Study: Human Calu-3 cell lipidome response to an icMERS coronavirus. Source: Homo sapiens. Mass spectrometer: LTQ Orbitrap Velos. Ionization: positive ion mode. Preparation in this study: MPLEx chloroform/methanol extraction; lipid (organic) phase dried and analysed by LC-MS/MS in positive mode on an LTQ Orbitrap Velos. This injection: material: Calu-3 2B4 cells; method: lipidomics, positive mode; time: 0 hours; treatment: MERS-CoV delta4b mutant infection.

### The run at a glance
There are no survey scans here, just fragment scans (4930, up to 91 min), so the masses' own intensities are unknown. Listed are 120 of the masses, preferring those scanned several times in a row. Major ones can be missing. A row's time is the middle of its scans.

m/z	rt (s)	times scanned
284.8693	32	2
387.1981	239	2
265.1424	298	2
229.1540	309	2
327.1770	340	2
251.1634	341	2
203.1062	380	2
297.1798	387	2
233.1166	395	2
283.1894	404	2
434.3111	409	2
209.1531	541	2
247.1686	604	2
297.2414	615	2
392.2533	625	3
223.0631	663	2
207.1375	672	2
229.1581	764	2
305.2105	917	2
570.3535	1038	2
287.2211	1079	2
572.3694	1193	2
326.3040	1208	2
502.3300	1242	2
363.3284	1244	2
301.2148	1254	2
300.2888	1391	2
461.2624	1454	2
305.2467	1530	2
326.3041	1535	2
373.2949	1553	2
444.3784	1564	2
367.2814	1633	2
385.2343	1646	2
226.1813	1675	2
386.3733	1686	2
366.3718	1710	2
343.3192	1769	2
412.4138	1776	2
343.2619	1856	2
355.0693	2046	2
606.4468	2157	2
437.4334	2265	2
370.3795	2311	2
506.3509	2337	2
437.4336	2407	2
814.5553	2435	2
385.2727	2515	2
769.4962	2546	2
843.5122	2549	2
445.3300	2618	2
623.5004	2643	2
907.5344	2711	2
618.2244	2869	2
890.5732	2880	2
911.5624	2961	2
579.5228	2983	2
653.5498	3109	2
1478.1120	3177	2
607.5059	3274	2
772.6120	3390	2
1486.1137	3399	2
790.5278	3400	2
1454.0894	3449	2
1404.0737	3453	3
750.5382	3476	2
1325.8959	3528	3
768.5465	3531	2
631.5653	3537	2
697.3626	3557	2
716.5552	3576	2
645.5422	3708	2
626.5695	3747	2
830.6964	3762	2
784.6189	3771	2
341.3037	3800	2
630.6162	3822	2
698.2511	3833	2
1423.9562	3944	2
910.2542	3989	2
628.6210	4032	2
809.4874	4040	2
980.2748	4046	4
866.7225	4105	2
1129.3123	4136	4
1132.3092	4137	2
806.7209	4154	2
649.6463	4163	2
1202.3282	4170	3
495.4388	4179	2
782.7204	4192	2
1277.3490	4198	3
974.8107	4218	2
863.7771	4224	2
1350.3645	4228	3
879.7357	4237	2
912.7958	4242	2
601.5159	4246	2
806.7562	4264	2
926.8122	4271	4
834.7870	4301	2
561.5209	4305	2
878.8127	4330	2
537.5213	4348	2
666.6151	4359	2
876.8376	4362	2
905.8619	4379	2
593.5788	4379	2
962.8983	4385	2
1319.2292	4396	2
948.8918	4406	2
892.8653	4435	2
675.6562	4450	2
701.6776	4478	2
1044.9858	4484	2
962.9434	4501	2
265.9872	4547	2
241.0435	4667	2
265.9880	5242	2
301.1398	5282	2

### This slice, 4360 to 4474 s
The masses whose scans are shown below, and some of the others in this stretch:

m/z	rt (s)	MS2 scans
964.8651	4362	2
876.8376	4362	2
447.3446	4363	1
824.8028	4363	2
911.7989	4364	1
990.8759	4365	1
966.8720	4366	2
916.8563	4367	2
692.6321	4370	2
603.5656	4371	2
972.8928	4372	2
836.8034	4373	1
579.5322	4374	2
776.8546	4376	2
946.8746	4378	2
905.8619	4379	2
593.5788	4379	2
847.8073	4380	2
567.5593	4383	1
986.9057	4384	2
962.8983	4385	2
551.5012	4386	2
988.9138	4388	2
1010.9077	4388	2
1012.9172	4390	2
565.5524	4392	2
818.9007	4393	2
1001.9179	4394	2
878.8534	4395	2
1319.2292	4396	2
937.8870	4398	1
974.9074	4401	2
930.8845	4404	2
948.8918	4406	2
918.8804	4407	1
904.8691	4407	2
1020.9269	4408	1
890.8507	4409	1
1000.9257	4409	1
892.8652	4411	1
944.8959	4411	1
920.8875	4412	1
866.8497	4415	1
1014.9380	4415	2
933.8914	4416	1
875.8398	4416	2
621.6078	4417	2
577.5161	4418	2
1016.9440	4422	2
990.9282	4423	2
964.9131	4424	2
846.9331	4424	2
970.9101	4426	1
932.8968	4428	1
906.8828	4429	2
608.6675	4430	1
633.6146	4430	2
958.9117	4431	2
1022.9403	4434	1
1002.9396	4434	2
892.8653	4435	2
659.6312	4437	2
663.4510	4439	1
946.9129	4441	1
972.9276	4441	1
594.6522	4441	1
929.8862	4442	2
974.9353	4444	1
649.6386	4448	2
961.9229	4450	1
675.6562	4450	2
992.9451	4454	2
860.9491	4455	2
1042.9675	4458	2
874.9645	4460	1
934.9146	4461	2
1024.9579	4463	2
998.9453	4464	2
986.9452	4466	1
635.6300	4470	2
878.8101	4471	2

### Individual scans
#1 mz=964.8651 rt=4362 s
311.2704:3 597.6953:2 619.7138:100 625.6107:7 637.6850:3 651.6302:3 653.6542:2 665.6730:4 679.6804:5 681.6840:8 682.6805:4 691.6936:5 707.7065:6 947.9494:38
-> Tentative composition C63H114NO5+.
Fragment ions: 707.7065 C50H91O+; 691.6936 C46H91O3+; 625.6107 C40H81O4+; 619.7138 C44H91+

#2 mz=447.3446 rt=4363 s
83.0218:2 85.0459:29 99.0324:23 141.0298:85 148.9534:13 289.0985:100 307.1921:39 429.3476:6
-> Tentative composition C28H47O4+. A better scan would help confirm this. Much of the strong signal is not assigned to this ion.

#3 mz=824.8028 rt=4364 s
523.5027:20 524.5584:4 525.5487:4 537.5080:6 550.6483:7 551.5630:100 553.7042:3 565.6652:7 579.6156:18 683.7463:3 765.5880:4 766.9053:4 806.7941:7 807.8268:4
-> Tentative composition C52H106NO5+. A better scan would help confirm this. Estimated probability 0.74.
Fragment ions: 806.7941 C52H104NO4+

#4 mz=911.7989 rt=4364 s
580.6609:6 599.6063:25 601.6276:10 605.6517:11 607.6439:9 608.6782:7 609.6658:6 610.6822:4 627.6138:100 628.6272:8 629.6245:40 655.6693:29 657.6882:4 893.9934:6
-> Ion formula C57H108NaO6+; adduct and structure open. A better scan would help confirm this.

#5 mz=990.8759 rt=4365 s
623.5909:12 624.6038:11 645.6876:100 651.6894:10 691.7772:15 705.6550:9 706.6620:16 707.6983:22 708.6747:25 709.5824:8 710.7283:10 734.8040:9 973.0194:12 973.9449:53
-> Tentative composition C65H116NO5+.
Fragment ions: 710.7283 C50H94O+•; 708.6747 C49H88O2+•; 706.6620 C49H86O2+•; 705.6550 C49H85O2+; 645.6876 C45H89O+

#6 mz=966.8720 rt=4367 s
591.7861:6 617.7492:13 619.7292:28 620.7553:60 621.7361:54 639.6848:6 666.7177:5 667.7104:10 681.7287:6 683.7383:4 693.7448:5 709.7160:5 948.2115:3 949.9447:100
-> Tentative composition C63H114NO5+. What was isolated is the M+2 isotope of that ion.

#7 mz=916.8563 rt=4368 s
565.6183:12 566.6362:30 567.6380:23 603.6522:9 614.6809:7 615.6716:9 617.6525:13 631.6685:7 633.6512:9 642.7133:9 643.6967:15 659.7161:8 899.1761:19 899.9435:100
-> Tentative composition C59H112NO5+. What was isolated is the M+2 isotope of that ion.

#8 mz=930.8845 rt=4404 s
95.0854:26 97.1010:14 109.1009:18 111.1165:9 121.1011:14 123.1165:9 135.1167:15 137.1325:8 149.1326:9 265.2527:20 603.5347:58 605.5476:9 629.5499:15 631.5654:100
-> Tentative composition C60H116NO5+. This ion alone may not settle the call. Estimated probability 0.66.
Fragment ions: 631.5654 C41H75O4+; 605.5476 C39H73O4+; 603.5347 C39H71O4+; 265.2527 C18H33O+; 149.1326 C11H17+; 137.1325 C10H17+; 135.1167 C10H15+; 123.1165 C9H15+; 121.1011 C9H13+; 111.1165 C8H15+; 109.1009 C8H13+; 97.1010 C7H13+; 95.0854 C7H11+

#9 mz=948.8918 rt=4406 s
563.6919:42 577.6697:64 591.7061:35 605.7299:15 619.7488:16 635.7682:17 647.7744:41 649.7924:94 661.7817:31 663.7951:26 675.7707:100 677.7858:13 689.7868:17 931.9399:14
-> C60H118NO6+; most likely C60H114O6 as [M+NH4]+. No structure assigned.

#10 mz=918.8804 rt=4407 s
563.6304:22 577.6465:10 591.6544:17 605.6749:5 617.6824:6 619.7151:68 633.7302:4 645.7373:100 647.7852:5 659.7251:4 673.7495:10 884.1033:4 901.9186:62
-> Tentative composition C59H116NO5+. A better scan would help confirm this.

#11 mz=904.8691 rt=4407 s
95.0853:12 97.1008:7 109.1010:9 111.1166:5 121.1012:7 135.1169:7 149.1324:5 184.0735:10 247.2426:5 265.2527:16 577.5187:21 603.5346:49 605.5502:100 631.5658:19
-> Tentative composition C58H114NO5+. A better scan would help confirm this. Estimated probability 0.70.
Fragment ions: 605.5502 C39H73O4+; 577.5187 C37H69O4+; 265.2527 C18H33O+; 247.2426 C18H31+; 149.1324 C11H17+; 135.1169 C10H15+; 121.1012 C9H13+; 111.1166 C8H15+; 109.1010 C8H13+; 97.1008 C7H13+; 95.0853 C7H11+

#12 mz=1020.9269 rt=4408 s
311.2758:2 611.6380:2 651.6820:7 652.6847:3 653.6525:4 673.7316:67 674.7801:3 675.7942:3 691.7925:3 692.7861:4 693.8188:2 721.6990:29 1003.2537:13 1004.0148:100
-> Tentative composition C67H122NO5+. A better scan would help confirm this.

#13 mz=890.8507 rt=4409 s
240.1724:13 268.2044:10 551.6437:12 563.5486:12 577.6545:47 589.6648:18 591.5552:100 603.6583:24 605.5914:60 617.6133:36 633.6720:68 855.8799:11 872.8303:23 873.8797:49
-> Tentative composition C57H112NO5+.

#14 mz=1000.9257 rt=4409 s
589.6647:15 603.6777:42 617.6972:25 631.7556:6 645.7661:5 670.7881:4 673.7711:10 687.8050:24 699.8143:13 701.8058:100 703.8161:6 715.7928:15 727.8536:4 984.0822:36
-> Ion formula C64H122NO6+; adduct and structure open. A better scan would help confirm this.

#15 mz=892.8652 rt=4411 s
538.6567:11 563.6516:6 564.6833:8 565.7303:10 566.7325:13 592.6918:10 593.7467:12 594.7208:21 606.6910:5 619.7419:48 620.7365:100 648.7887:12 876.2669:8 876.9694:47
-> Tentative composition C57H114NO5+. A better scan would help confirm this.

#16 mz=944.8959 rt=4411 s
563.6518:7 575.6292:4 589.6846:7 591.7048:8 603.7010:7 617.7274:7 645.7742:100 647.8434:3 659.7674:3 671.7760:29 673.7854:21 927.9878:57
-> Tentative composition C61H118NO5+. A better scan would help confirm this.

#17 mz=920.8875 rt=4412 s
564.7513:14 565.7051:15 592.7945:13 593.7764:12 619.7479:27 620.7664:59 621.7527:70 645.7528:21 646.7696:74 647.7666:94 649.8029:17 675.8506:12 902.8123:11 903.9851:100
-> Tentative composition C59H116NO5+. What was isolated is the M+2 isotope of that ion.

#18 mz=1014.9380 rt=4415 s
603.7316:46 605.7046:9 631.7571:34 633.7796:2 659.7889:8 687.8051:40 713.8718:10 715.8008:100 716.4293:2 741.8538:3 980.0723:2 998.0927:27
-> Tentative composition C65H124NO6+. A better scan would help confirm this.

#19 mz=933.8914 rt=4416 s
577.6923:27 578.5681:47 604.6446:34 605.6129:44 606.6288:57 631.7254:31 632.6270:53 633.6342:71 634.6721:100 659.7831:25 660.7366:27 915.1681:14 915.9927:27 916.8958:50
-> Tentative composition C59H117N2O5+. A better scan would help confirm this.

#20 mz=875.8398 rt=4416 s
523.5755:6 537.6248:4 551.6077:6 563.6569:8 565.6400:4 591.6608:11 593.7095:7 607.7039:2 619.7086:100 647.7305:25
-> C57H111O5+; most likely C57H110O5 as [M+H]+. No structure assigned. A better scan would help confirm this. Estimated probability 0.87.
Fragment ions: 619.7086 C44H91+

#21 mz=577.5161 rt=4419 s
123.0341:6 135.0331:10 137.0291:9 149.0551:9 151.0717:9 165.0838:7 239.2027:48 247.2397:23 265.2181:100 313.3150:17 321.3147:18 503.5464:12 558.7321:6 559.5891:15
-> Ion formula C37H69O4+; adduct and structure open. A better scan would help confirm this.

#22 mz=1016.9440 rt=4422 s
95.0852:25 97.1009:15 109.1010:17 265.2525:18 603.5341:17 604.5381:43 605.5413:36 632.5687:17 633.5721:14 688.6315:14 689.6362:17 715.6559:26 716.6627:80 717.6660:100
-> Tentative composition C65H124NO6+. What was isolated is the M+2 isotope of that ion.

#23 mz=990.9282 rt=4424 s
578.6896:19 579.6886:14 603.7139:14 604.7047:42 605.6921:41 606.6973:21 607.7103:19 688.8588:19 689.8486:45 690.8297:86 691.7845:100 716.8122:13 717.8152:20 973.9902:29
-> Tentative composition C63H122NO6+. What was isolated is the M+2 isotope of that ion.

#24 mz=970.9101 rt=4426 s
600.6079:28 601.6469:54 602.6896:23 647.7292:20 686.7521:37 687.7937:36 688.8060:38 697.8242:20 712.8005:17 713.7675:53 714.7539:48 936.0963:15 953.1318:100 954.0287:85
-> Tentative composition C63H120NO5+. A better scan would help confirm this.

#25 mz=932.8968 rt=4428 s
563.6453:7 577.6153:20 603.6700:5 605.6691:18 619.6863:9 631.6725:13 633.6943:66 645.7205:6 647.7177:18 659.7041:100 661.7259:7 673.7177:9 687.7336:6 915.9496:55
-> Tentative composition C60H118NO5+.

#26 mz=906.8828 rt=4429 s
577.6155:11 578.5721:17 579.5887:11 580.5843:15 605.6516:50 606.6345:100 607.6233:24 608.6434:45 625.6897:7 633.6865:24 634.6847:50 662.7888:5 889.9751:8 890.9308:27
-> Tentative composition C58H116NO5+. A better scan would help confirm this.

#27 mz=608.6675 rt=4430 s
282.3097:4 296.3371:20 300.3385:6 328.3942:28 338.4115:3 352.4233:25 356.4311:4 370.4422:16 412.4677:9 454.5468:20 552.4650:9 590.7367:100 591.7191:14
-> Ion formula C41H86NO+; adduct and structure open. A better scan would help confirm this.

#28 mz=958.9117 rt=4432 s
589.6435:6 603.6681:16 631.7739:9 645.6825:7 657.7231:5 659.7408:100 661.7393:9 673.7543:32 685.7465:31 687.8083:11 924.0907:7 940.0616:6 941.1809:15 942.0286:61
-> Tentative composition C62H120NO5+. A better scan would help confirm this. Estimated probability 0.72.
Fragment ions: 659.7408 C47H95+
Ranked candidates for C62H119NO5 [M+H]+: 0.09 CCCCCCCCC=CCCCCCCCC(=O)OCCCCCCCCCCCCCCCCCCCCCCCCCC(=O)NC(CO)C(O)C=CCCCCCCCCCCCCC; 0.04 CCCCCCCCC=CCCCCCCCCCC(=O)OCCCCCCCCCCCCCCCCCCCCCC(=O)NC(CO)C(O)C=CCCCCCCCCCCCCCCC; 0.03 CCCCCCCCC=CCCCCCCCCCCCC(=O)OCCCCCCCCCCCCCCCCCC(=O)NC(CO)C(O)C=CCCCCCCCCCCCCCCCCC; 0.03 CCCCCCCCCC=CCCCCCCCC(=O)OCCCCCCCCCCCCCCCCCCCCCCCC(=O)NC(CO)C(O)C=CCCCCCCCCCCCCCC; 0.03 CCCCCCCCCC=CCCCCCCCCCC(=O)OCCCCCCCCCCCCCCCCCCCC(=O)NC(CO)C(O)C=CCCCCCCCCCCCCCCCC; 0.78 something else

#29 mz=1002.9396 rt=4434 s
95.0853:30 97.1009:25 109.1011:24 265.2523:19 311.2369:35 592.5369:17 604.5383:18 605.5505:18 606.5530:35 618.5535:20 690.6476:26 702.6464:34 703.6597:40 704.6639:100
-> Lipid: TG 61:2 (C64H120O6, [M+NH4]+).
Fragment ions: 703.6597 C46H87O4+; 605.5505 C39H73O4+; 311.2369 C22H31O+; 265.2523 C18H33O+; 109.1011 C8H13+; 97.1009 C7H13+; 95.0853 C7H11+

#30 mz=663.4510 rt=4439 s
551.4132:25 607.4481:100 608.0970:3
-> Ion formula C42H64O4P+; adduct and structure open. A better scan would help confirm this. Much of the strong signal is not assigned to this ion.

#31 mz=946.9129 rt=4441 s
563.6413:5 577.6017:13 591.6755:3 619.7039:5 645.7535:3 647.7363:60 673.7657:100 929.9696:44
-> Tentative composition C61H120NO5+. A better scan would help confirm this.

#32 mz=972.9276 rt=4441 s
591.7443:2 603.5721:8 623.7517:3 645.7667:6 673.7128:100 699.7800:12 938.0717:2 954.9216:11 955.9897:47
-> Ion formula C63H122NO5+; adduct and structure open.

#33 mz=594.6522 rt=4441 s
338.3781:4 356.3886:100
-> Ion formula C40H84NO+; adduct and structure open. A better scan would help confirm this. Estimated probability 0.94.
Fragment ions: 356.3886 C23H50NO+; 338.3781 C23H48N+

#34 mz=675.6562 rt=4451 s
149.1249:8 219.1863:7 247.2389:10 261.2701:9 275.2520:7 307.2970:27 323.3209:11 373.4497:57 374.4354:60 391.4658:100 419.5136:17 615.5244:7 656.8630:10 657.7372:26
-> Unknown.

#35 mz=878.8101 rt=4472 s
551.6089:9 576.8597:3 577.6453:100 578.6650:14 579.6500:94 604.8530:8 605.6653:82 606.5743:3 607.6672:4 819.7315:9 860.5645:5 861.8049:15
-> Ion formula C55H108NO6+; adduct and structure open. A better scan would help confirm this.

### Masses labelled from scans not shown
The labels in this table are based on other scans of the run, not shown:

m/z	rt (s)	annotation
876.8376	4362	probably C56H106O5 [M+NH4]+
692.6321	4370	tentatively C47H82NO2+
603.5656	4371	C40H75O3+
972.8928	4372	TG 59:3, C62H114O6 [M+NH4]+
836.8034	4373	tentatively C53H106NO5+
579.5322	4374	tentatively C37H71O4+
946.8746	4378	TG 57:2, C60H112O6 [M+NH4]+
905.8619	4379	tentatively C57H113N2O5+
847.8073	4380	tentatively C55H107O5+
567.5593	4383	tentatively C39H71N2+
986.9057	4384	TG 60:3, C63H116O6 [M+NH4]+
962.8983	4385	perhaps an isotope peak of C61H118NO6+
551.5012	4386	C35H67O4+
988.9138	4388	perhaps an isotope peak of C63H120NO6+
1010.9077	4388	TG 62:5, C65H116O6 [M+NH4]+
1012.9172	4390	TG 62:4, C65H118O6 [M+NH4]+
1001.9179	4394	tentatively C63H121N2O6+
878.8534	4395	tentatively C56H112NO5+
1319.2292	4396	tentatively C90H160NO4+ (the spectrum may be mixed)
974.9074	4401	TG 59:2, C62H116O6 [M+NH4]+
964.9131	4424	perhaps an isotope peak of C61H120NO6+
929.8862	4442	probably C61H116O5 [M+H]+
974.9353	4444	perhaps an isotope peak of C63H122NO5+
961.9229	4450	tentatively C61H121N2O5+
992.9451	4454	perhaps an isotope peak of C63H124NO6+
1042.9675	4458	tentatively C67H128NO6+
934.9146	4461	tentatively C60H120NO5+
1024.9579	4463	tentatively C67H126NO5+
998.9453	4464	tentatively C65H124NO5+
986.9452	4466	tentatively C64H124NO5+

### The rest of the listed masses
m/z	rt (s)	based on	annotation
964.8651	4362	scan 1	tentatively C63H114NO5+
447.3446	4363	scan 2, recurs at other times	tentatively C28H47O4+ (the spectrum may be mixed) (perhaps background, or a peak's tail)
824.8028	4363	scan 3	tentatively C52H106NO5+
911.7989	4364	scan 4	probably C57H108NaO6+
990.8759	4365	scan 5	tentatively C65H116NO5+
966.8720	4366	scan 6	perhaps an isotope peak of C63H114NO5+
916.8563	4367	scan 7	perhaps an isotope peak of C59H112NO5+
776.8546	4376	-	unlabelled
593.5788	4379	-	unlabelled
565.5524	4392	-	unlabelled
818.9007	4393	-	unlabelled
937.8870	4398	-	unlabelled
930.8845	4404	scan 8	tentatively C60H116NO5+
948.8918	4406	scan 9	probably C60H114O6 [M+NH4]+
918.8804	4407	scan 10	tentatively C59H116NO5+
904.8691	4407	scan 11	tentatively C58H114NO5+
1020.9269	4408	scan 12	tentatively C67H122NO5+
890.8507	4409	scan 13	tentatively C57H112NO5+
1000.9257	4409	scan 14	probably C64H122NO6+
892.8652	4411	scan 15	tentatively C57H114NO5+
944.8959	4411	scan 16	tentatively C61H118NO5+
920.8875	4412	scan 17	perhaps an isotope peak of C59H116NO5+
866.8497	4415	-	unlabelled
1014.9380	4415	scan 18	tentatively C65H124NO6+
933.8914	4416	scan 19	tentatively C59H117N2O5+
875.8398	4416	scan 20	probably C57H110O5 [M+H]+
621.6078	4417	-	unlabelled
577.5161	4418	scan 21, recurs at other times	probably C37H69O4+ (perhaps background, or a peak's tail)
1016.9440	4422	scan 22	perhaps an isotope peak of C65H124NO6+
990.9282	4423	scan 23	perhaps an isotope peak of C63H122NO6+
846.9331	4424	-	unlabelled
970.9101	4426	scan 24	tentatively C63H120NO5+
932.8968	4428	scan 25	tentatively C60H118NO5+
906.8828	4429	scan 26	tentatively C58H116NO5+
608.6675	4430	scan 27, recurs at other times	probably C41H86NO+ (perhaps background, or a peak's tail)
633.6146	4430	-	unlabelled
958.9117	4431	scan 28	tentatively C62H120NO5+
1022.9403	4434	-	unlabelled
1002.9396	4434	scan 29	TG 61:2, C64H120O6 [M+NH4]+
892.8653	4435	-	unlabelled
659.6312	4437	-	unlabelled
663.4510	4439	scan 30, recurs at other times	probably C42H64O4P+ (the spectrum may be mixed) (perhaps background, or a peak's tail)
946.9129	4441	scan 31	tentatively C61H120NO5+
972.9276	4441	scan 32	probably C63H122NO5+
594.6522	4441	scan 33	probably C40H84NO+
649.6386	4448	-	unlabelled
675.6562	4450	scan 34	unlabelled
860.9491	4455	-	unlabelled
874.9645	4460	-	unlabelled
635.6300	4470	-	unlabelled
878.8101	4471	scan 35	probably C55H108NO6+